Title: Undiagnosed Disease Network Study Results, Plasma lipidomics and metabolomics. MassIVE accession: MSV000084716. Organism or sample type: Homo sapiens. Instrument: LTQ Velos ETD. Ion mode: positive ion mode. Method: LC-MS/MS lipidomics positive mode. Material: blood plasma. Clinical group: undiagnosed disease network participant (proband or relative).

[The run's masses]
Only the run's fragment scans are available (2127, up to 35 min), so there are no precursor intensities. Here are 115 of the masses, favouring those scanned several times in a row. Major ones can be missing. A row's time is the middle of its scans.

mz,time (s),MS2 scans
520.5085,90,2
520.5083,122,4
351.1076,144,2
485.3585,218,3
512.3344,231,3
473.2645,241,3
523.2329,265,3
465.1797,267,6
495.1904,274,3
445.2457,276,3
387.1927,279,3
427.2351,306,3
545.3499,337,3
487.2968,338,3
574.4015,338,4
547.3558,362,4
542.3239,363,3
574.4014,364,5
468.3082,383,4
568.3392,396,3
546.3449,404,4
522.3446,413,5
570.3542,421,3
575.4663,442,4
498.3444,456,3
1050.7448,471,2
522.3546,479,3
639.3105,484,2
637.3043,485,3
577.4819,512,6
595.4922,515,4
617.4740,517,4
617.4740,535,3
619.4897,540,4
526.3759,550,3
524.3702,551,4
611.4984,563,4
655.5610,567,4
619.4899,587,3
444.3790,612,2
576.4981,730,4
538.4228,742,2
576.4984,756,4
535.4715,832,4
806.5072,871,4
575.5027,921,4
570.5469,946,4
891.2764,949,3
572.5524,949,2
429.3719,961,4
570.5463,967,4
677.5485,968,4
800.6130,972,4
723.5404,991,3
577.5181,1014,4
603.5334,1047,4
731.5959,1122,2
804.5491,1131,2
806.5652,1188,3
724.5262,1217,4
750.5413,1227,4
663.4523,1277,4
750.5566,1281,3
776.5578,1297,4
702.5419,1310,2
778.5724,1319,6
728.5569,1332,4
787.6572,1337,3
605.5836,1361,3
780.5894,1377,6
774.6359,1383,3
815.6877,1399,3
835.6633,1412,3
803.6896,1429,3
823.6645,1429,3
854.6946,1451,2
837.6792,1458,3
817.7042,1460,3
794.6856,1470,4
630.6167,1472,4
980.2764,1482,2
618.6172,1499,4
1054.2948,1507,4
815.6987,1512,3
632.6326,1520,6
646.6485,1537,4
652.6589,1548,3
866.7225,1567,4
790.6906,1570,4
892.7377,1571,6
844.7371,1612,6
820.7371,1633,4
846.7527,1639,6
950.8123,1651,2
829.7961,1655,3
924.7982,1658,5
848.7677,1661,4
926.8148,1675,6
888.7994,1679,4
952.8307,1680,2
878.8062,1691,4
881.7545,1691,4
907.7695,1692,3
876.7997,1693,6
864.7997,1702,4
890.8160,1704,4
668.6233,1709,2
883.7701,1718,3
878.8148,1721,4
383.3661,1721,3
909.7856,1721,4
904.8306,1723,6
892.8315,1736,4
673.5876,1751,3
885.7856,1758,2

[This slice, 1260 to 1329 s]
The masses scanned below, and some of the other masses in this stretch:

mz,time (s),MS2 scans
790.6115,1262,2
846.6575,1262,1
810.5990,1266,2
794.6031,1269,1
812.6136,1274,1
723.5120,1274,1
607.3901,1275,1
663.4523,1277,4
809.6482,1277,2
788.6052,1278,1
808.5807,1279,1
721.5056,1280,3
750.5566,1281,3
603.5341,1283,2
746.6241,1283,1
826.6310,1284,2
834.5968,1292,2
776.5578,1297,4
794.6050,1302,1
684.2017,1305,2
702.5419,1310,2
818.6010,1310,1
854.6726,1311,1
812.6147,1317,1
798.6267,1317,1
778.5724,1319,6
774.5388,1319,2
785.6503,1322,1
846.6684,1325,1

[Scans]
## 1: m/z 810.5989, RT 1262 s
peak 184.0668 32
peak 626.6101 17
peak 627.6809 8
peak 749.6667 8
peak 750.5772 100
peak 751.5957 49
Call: Probably PC 38:4, C46H84NO8P, as [M+H]+.
Peak assignments:
  750.5772 C44H81NO6P+ loss of C2H4O2

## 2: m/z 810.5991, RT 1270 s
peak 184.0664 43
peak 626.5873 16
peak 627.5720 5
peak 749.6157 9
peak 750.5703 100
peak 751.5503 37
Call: Tentative composition C46H85NO8P+. Some main peaks are unassigned, so the spectrum may be mixed.

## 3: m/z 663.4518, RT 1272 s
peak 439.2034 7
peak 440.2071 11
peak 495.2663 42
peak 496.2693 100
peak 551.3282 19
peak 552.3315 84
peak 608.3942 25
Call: [M+H]+ of C42H63O4P, probably Tris(2,4-di-tert-butylphenyl)phosphate, CC(C)(C)c1ccc(OP(=O)(Oc2ccc(C(C)(C)C)cc2C(C)(C)C)Oc2ccc(C(C)(C)C)cc2C(C)(C)C)c(C(C)(C)C)c1.

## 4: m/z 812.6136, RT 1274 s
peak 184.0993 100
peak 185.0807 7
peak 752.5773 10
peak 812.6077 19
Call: The ion is C46H87NO8P+. This scan alone may not settle the call. Some main peaks are unassigned, so the spectrum may be mixed.

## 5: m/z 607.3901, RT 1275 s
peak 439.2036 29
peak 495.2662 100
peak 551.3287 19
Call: C38H56O4P+; most likely C38H55O4P as [M+H]+. No structure assigned. Class: Organic phosphoric acids and derivatives.
Peak assignments:
  551.3287 C34H48O4P+ loss of C4H8
  495.2662 C30H40O4P+ loss of C8H16
  439.2036 C26H32O4P+ loss of C12H24
Candidates for C38H55O4P [M+H]+, with the chance of each:
  CC(C)(C)c1ccc(OP(=O)(Oc2ccc(C(C)(C)C)cc2C(C)(C)C)Oc2ccc(C(C)(C)C)cc2C(C)(C)C)cc1 (in silico), p=0.16
  (2-tert-butylphenyl) bis(2,4-ditert-butylphenyl) phosphate, CC(C)(C)c1ccc(OP(=O)(Oc2ccccc2C(C)(C)C)Oc2ccc(C(C)(C)C)cc2C(C)(C)C)c(C(C)(C)C)c1, p=0.04
  something else, p=0.80

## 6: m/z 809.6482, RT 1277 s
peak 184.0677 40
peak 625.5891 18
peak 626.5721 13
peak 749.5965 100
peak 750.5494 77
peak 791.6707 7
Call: Tentative composition C47H90N2O6P+. This scan alone may not settle the call.

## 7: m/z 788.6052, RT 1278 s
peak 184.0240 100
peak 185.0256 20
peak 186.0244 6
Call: Tentative composition C44H85NO8P+. The selected precursor is its M+2 isotope peak.

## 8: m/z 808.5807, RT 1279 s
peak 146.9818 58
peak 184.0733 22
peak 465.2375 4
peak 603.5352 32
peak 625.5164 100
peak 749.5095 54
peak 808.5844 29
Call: Tentative composition C44H84NNaO8P+. Class: Glycerophospholipids.
Peak assignments:
  808.5844 precursor
  749.5095 C41H75NaO8P+ loss of C3H9N
  603.5352 C39H71O4+
  465.2375 C23H39NaO6P+
  146.9818 C2H5NaO4P+

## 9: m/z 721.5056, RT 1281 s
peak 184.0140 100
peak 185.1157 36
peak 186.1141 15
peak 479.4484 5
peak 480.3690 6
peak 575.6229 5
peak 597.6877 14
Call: Tentative composition C38H73O12+. This scan alone may not settle the call.

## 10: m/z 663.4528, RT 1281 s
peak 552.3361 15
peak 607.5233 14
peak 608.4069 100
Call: The ion is C42H64O4P+. This scan alone may not settle the call. Some main peaks are unassigned, so the spectrum may be mixed.

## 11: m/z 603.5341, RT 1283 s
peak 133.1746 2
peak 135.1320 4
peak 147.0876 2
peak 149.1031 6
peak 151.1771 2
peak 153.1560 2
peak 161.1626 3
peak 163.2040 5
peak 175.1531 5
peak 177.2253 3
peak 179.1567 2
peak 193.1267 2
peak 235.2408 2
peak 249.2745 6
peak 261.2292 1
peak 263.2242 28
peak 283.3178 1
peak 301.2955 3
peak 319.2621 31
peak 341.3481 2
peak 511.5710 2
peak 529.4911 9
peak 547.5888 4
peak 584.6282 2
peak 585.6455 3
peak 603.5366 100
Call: Tentative composition C39H71O4+.

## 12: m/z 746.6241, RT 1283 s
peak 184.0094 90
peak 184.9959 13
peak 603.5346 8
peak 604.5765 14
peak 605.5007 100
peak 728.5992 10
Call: A weak lead: PE-Cer 40:1;O2, C42H85N2O6P, [M+H]+. The selected precursor is its M+1 isotope peak.

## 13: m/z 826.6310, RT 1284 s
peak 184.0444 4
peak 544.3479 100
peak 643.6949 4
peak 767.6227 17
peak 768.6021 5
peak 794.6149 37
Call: The ion is C47H89NO8P+. This scan alone may not settle the call.

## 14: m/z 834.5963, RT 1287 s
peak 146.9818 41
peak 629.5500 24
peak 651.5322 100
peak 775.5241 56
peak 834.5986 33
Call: Tentative composition C46H86NNaO8P+. Class: Glycerophospholipids.
Peak assignments:
  834.5986 precursor
  775.5241 C43H77NaO8P+ loss of C3H9N
  629.5500 C41H73O4+
  146.9818 C2H5NaO4P+

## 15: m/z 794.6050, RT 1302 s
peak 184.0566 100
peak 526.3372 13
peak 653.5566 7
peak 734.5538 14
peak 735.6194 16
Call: Tentative composition C46H85NO7P+. This scan alone may not settle the call.

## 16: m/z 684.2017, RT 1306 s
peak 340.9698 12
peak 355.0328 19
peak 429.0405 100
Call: Reads as siloxane background ion. This scan alone may not settle the call.

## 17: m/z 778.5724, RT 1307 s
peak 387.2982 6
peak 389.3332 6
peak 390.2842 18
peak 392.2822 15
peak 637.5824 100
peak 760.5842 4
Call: Probably PE 40:4, C45H82NO8P, as [M+H-H2O]+.

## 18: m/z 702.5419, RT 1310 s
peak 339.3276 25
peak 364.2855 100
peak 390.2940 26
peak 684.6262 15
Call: Tentative composition C39H77NO7P+. This scan alone may not settle the call.
Peak assignments:
  364.2855 C22H38NO3+

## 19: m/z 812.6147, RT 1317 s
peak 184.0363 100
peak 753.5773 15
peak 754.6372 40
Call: Tentative composition C46H87NO8P+.
Peak assignments:
  753.5773 C44H82O7P+ loss of C2H5NO
  184.0363 C4H11NO5P+

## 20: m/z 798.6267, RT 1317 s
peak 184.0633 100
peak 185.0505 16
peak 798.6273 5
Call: Tentative composition C46H87NO7P+. The selected precursor is its M+2 isotope peak.

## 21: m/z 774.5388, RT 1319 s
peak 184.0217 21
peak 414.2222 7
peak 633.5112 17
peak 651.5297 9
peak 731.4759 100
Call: Tentative composition C43H78NNaO7P+. This scan alone may not settle the call. Some main peaks are unassigned, so the spectrum may be mixed.

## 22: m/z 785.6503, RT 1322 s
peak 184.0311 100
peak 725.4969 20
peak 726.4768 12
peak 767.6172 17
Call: C45H90N2O6P+; most likely C45H90N2O6P as [M]+. No structure assigned. This scan alone may not settle the call.
Peak assignments:
  767.6172 C45H86NO6P+•

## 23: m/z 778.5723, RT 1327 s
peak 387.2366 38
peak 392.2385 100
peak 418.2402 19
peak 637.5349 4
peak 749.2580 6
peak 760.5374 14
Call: Tentative composition C45H81NO7P+. This scan alone may not settle the call.

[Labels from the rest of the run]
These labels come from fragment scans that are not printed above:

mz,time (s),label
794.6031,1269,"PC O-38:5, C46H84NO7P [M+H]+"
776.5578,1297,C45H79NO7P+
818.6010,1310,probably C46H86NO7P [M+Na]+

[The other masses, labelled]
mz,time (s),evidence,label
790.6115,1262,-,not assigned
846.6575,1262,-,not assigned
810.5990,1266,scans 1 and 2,"likely PC 38:4, C46H84NO8P [M+H]+"
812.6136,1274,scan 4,probably C46H87NO8P+ (the spectrum may be mixed)
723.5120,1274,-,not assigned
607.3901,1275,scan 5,probably C38H55O4P [M+H]+
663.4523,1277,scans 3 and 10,"likely Tris(2,4-di-tert-butylphenyl)phosphate, C42H63O4P [M+H]+, usually a lab contaminant"
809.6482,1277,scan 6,tentatively C47H90N2O6P+
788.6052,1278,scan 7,perhaps an isotope peak of C44H85NO8P+
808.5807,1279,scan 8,tentatively C44H84NNaO8P+
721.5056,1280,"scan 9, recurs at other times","tentatively C38H73O12+ (perhaps background, or a peak's tail)"
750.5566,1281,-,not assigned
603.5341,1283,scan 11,tentatively C39H71O4+
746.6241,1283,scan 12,perhaps an isotope peak of C42H86N2O6P+
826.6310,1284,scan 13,probably C47H89NO8P+
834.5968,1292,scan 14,tentatively C46H86NNaO8P+
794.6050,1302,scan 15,tentatively C46H85NO7P+
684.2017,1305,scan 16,probably a siloxane background ion
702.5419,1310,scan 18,tentatively C39H77NO7P+
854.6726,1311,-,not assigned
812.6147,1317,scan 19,tentatively C46H87NO8P+
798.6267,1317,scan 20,perhaps an isotope peak of C46H87NO7P+
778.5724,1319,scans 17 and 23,"likely PE 40:4, C45H82NO8P [M+H-H2O]+"
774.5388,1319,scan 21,tentatively C43H78NNaO7P+ (the spectrum may be mixed)
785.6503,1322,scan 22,probably C45H90N2O6P [M]+
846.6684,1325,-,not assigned